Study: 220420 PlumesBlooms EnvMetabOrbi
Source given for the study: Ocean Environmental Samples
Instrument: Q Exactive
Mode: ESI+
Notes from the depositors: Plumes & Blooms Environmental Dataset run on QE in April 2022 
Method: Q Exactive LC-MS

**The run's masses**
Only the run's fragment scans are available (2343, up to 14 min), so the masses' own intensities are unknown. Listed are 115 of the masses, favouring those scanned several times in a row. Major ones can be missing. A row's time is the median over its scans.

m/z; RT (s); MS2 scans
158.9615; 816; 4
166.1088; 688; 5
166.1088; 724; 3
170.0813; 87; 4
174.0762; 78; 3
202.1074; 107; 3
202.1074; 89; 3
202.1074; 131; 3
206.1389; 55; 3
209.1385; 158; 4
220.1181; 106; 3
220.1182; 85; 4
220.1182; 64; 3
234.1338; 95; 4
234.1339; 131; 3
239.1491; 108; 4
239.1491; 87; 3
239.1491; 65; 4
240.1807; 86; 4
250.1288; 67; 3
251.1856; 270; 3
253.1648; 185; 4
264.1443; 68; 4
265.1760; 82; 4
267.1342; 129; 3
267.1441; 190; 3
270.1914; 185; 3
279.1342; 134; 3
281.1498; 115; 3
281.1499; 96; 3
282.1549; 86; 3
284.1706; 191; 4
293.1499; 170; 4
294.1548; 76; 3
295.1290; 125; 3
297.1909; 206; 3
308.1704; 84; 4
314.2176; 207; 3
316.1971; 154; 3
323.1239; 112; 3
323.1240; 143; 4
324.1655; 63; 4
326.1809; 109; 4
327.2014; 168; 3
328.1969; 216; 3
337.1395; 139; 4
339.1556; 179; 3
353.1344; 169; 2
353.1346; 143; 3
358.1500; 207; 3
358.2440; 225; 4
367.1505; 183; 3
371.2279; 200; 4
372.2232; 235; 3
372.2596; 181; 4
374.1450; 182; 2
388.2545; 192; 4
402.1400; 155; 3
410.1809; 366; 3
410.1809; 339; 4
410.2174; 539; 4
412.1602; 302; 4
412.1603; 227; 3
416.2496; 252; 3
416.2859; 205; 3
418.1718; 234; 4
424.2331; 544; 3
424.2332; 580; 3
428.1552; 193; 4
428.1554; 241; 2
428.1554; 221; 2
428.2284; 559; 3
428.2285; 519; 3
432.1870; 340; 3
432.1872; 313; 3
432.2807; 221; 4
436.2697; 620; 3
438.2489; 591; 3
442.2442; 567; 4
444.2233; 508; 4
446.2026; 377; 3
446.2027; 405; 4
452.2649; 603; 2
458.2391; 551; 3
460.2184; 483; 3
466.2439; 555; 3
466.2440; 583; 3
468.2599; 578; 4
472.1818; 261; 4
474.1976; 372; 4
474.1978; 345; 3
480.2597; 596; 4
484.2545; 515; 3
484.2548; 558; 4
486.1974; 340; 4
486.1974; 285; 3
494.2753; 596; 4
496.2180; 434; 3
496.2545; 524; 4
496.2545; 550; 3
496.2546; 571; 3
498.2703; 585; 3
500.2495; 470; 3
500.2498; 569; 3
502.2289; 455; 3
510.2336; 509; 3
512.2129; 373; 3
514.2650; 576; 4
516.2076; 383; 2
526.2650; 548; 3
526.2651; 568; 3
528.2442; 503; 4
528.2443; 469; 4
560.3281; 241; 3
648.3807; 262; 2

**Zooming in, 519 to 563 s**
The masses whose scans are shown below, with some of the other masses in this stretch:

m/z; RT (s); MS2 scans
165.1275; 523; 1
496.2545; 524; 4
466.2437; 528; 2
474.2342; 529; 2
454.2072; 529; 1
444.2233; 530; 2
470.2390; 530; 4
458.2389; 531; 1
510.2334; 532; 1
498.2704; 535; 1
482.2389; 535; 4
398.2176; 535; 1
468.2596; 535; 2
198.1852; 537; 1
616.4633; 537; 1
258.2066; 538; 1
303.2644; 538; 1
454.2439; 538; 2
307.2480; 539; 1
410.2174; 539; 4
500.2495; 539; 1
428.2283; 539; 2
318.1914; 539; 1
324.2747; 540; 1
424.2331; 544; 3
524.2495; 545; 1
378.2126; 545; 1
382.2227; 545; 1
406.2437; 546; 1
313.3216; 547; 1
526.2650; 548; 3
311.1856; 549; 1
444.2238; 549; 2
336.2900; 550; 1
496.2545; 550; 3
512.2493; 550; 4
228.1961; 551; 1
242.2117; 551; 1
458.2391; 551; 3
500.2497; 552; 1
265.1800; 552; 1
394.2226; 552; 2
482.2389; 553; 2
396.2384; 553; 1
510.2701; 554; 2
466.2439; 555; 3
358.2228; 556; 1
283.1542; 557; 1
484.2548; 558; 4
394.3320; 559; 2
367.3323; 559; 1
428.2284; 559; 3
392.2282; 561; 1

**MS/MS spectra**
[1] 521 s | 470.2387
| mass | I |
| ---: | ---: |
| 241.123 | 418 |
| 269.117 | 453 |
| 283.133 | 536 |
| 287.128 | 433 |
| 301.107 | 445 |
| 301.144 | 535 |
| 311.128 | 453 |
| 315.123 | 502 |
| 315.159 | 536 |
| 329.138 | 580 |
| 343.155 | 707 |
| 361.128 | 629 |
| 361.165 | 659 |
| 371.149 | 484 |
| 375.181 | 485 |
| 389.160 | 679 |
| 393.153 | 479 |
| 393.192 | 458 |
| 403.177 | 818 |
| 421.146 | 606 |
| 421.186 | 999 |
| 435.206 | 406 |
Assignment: Composition C23H36NO9+; not identified further.

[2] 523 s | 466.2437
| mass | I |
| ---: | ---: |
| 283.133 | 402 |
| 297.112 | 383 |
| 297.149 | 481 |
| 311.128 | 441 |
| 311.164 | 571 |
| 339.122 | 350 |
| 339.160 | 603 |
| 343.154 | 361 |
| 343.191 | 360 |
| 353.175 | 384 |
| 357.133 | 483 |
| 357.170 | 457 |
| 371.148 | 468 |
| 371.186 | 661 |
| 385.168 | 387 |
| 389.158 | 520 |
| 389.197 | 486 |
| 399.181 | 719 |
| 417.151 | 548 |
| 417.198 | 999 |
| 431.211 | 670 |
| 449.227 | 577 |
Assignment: Composition C24H36NO8+; not identified further. This scan alone may not settle the call.

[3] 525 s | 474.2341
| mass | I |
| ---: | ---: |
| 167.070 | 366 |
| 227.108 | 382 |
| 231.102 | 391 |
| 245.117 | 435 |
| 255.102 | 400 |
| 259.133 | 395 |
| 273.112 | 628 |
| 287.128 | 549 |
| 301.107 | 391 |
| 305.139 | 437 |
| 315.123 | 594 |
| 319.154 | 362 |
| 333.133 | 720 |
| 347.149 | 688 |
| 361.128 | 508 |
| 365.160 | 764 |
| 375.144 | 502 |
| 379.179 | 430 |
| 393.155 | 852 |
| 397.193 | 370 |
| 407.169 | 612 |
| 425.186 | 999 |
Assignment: Best ion formula, uncertain: C22H36NO10+.

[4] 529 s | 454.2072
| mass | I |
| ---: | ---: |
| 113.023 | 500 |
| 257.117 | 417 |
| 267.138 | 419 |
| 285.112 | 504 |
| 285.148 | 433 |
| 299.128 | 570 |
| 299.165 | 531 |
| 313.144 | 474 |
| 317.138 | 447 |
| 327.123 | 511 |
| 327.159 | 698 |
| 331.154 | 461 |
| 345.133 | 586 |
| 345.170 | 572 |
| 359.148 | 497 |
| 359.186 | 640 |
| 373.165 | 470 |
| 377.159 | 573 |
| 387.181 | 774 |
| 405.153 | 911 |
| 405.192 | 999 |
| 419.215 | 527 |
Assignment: Ion C22H32NO9+, likely [M+NH4]+ of C22H28O9; structure open.
Peaks: 113.023 C5H5O3+; 257.117 C16H17O3+; 285.148 C18H21O3+; 299.165 C19H23O3+; 313.144 C19H21O4+; 317.138 C18H21O5+; 327.123 C19H19O5+; 327.159 C20H23O4+; 331.154 C19H23O5+; 345.133 C19H21O6+; 345.170 C20H25O5+; 359.148 C20H23O6+; 359.186 C21H27O5+ (CH5NO4 lost); 373.165 C21H25O6+; 377.159 C20H25O7+ (C2H7NO2 lost)

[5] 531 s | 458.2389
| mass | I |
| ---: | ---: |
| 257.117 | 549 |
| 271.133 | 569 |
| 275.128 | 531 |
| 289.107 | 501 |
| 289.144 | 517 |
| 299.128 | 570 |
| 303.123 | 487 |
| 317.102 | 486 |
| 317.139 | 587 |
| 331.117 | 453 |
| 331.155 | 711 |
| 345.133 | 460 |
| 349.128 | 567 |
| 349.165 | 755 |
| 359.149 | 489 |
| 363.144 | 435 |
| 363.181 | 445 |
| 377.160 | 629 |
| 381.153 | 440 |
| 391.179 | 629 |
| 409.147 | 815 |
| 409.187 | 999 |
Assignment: Composition C22H36NO9+; not identified further.

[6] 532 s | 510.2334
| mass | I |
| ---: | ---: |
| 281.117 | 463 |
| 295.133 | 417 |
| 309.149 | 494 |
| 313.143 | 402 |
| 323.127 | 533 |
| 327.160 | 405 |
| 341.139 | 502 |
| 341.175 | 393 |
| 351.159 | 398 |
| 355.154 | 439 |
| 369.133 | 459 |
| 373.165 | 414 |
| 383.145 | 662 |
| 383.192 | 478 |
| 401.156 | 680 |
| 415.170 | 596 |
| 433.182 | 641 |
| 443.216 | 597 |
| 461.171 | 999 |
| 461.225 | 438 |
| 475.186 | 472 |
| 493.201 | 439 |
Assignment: Composition C25H36NO10+; not identified further.

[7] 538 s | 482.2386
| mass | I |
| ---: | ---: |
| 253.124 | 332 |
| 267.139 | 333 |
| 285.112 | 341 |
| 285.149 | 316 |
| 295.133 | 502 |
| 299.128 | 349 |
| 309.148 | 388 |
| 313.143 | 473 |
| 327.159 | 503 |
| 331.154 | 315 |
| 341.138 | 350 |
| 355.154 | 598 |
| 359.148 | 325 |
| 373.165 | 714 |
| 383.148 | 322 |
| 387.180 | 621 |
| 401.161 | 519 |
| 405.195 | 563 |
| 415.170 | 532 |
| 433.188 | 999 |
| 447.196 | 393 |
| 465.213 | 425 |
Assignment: Ion C24H36NO9+, likely [M+NH4]+ of C24H32O9; structure open.

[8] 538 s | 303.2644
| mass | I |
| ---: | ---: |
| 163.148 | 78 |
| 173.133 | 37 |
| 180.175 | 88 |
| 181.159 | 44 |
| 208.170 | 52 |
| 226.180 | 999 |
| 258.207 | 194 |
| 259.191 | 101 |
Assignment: Best ion formula, uncertain: C16H35N2O3+.
Peaks: 163.148 C12H19+; 208.170 C13H22NO+; 226.180 C13H24NO2+; 258.207 C14H28NO3+ (C2H7N lost)

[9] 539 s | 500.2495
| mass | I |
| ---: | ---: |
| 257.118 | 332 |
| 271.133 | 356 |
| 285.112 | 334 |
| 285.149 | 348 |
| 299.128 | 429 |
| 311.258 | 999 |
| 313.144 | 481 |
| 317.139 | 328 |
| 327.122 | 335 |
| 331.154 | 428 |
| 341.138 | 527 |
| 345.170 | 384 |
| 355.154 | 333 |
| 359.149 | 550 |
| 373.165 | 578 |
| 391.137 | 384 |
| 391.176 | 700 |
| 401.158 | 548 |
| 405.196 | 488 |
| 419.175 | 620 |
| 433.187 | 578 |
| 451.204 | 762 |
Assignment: Best ion formula, uncertain: C24H38NO10+.

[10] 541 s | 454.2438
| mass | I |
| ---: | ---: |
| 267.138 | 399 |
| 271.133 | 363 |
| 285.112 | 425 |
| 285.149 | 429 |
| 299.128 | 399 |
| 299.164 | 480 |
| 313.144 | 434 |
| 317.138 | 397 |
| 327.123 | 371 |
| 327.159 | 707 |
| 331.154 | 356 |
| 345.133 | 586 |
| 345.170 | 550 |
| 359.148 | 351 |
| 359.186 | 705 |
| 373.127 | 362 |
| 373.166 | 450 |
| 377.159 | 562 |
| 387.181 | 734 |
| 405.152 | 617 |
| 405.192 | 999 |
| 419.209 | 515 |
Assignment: Ion C23H36NO8+, likely [M+NH4]+ of C23H32O8; structure open. This scan alone may not settle the call.
Peaks: 327.159 C20H23O4+; 345.170 C20H25O5+; 359.148 C20H23O6+; 359.186 C21H27O5+; 373.166 C21H25O6+; 377.159 C20H25O7+; 387.181 C22H27O6+; 405.192 C22H29O7+

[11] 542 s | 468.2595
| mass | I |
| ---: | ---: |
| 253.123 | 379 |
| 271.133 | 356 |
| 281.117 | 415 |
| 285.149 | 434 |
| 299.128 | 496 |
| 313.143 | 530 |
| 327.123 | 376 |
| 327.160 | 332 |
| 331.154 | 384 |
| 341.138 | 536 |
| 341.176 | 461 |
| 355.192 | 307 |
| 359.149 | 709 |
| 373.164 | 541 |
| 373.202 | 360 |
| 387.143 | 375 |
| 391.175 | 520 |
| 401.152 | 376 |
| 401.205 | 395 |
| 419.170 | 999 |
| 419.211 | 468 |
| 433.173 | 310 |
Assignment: Composition C24H38NO8+; not identified further. Much of the strong signal is not assigned to this ion.

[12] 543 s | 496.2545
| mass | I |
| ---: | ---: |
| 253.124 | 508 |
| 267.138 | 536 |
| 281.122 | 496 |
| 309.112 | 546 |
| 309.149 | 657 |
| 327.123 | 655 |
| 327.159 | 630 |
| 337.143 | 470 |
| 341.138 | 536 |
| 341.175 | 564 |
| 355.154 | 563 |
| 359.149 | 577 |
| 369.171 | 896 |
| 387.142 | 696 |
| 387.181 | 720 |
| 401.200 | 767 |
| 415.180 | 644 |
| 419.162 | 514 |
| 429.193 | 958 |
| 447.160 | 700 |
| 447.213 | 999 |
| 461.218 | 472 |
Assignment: Ion C25H38NO9+, likely [M+NH4]+ of C25H34O9; structure open. Much of the strong signal is not assigned to this ion.

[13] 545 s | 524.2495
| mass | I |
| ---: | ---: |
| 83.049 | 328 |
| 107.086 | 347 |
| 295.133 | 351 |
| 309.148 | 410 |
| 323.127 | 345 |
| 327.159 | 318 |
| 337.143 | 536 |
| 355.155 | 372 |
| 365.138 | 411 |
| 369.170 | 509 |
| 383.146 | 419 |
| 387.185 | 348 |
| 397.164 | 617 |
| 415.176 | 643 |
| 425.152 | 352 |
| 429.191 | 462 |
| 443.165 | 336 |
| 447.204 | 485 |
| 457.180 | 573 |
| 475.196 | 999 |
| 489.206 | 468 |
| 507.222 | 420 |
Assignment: Best ion formula, uncertain: C26H38NO10+. This spectrum alone may not be enough to confirm it.
Peaks: 83.049 C5H7O+; 107.086 C8H11+; 327.159 C20H23O4+; 397.164 C23H25O6+; 415.176 C23H27O7+; 429.191 C24H29O7+; 447.204 C24H31O8+ (C2H7NO2 lost); 475.196 C25H31O9+; 507.222 C26H35O10+ (NH3 lost)

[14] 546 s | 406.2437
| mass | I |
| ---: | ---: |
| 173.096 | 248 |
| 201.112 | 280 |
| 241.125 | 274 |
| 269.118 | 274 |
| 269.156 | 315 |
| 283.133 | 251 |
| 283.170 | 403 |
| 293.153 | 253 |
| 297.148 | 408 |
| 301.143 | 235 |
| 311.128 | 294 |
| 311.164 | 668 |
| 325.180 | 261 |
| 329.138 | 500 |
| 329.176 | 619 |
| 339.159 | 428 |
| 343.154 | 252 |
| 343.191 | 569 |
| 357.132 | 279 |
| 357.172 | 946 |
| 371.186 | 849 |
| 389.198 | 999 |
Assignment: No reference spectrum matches. No formula scored well.

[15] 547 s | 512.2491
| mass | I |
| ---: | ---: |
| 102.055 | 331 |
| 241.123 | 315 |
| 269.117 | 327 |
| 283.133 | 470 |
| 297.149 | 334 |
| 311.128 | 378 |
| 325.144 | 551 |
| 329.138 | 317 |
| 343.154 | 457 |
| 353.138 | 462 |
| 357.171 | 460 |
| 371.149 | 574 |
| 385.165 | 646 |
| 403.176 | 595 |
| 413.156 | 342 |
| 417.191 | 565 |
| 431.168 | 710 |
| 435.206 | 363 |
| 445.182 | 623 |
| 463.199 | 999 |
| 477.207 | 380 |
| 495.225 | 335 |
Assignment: Composition C25H38NO10+; not identified further.

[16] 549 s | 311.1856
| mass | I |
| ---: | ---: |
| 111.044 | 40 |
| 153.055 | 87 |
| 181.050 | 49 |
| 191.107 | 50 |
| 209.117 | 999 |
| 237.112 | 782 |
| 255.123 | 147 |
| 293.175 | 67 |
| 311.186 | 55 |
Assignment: Ion C17H27O5+, likely [M+H]+ of C17H26O5; structure open.
Peaks: 111.044 C6H7O2+; 153.055 C8H9O3+; 181.050 C9H9O4+; 191.107 C12H15O2+; 209.117 C12H17O3+; 237.112 C13H17O4+ (C4H10O lost); 255.123 C13H19O5+ (C4H8 lost); 293.175 C17H25O4+ (H2O lost); 311.186 C17H27O5+ precursor

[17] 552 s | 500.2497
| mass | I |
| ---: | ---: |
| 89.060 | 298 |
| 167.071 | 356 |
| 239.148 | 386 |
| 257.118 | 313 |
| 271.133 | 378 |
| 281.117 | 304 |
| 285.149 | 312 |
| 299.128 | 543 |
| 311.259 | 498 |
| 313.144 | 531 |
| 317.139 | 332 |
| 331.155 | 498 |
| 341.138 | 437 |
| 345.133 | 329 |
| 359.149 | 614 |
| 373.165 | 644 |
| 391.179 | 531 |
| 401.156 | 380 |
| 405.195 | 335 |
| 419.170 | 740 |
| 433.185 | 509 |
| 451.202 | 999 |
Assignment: Best ion formula, uncertain: C24H38NO10+.

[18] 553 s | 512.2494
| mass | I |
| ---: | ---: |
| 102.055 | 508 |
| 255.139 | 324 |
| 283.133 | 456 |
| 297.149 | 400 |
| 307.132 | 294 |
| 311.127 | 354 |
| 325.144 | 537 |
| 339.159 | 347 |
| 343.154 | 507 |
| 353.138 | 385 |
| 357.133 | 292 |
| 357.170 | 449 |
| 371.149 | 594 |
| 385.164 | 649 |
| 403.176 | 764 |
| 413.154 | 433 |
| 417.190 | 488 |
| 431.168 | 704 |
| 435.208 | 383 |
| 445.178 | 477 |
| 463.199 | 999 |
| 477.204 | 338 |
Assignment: Composition C25H38NO10+; not identified further.

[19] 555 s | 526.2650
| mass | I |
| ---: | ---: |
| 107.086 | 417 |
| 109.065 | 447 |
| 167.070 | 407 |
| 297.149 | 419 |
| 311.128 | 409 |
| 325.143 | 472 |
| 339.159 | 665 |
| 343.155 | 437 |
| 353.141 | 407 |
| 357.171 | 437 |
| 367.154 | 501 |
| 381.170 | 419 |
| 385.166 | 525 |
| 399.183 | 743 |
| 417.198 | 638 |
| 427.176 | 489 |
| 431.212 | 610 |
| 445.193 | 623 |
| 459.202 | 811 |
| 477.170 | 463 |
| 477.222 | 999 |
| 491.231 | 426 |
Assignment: Composition C26H40NO10+; not identified further. This scan alone may not settle the call.

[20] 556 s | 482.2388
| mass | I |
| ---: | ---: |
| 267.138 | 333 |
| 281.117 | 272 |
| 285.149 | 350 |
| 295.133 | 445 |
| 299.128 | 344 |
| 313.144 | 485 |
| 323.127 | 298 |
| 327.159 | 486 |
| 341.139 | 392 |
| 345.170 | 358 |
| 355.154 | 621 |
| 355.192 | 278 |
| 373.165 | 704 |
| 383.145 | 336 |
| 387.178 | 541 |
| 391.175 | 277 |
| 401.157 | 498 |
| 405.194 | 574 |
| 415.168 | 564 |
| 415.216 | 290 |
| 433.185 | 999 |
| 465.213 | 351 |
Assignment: Ion C24H36NO9+, likely [M+NH4]+ of C24H32O9; structure open.

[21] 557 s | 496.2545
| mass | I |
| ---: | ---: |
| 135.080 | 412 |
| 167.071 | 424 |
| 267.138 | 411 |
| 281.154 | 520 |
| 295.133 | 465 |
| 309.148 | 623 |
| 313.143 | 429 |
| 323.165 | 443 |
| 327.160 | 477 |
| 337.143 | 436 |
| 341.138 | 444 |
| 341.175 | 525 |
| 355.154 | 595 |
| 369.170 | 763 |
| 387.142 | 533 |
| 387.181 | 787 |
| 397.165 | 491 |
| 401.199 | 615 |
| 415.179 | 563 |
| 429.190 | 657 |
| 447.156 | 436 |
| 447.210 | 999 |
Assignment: Composition C25H38NO9+; not identified further.

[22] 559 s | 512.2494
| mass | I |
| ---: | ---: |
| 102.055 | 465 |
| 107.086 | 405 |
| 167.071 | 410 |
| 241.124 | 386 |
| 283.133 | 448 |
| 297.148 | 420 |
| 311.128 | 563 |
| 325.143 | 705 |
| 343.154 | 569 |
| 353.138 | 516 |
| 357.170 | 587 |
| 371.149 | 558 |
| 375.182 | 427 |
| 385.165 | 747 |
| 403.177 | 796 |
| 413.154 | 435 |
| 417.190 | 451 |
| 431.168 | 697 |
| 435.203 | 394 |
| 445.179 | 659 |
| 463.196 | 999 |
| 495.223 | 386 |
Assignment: Composition C25H38NO10+; not identified further.

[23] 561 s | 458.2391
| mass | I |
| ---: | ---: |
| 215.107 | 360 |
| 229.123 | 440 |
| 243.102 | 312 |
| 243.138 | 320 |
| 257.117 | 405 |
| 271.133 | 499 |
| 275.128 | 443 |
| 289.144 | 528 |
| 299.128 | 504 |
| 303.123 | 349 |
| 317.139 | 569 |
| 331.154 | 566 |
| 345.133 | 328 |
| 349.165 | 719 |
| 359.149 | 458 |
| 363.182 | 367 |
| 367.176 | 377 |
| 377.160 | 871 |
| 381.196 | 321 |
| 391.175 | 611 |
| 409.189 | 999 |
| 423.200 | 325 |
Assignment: Ion C22H36NO9+, likely [M+NH4]+ of C22H32O9; structure open.
Peaks: 215.107 C14H15O2+; 229.123 C15H17O2+; 243.102 C15H15O3+; 243.138 C16H19O2+; 331.154 C19H23O5+; 345.133 C19H21O6+; 349.165 C19H25O6+; 359.149 C20H23O6+; 367.176 C19H27O7+ (C3H9NO2 lost); 377.160 C20H25O7+; 391.175 C21H27O7+; 423.200 C22H31O8+ (H2O + NH3 lost)

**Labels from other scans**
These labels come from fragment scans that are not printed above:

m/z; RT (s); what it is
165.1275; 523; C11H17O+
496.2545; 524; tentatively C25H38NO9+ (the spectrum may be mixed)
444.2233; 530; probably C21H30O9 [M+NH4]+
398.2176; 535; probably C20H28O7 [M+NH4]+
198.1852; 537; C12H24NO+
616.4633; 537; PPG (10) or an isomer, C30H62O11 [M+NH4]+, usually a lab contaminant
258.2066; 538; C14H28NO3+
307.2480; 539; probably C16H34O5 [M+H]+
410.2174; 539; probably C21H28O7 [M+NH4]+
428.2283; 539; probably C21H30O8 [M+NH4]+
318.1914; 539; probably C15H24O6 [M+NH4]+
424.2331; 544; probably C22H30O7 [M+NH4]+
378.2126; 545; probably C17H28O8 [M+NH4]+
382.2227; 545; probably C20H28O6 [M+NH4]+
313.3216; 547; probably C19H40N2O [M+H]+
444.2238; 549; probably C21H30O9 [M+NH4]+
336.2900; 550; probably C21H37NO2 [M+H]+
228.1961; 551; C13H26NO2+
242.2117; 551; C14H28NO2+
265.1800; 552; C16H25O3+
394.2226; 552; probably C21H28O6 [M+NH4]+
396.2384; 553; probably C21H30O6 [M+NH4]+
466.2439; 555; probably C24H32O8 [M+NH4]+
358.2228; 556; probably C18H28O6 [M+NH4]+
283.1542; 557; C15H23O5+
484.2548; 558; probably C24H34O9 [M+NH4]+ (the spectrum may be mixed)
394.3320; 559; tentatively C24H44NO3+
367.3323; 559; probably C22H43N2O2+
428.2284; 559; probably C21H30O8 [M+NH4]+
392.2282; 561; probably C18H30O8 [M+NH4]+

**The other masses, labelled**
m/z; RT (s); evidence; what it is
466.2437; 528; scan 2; probably C24H36NO8+
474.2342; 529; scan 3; tentatively C22H36NO10+
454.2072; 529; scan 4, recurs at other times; probably C22H28O9 [M+NH4]+ (perhaps background, or a peak's tail)
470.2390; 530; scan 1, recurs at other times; probably C23H36NO9+ (perhaps background, or a peak's tail)
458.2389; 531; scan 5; probably C22H36NO9+
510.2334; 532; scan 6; probably C25H36NO10+
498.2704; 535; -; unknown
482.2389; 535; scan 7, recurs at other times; probably C24H32O9 [M+NH4]+ (perhaps background, or a peak's tail)
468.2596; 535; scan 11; probably C24H38NO8+ (the spectrum may be mixed)
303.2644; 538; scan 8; tentatively C16H35N2O3+
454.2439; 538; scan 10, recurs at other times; probably C23H32O8 [M+NH4]+ (perhaps background, or a peak's tail)
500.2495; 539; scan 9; tentatively C24H38NO10+
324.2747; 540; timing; probably [M+NH4]+ of the molecule that gives 307.2480 (C16H34O5)
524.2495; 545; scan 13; tentatively C26H38NO10+
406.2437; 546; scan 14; unknown
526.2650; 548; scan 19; probably C26H40NO10+
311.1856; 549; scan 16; probably C17H26O5 [M+H]+
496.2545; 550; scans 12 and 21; probably C25H34O9 [M+NH4]+ (the spectrum may be mixed)
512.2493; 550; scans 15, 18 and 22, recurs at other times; probably C25H38NO10+ (perhaps background, or a peak's tail)
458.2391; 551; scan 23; probably C22H32O9 [M+NH4]+
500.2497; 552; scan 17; tentatively C24H38NO10+
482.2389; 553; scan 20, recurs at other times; probably C24H32O9 [M+NH4]+ (perhaps background, or a peak's tail)
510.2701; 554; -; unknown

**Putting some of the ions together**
- At 539 s, 2 masses probably come from one molecule, C16H34O5: 307.2480 [M+H]+ and 324.2747 [M+NH4]+.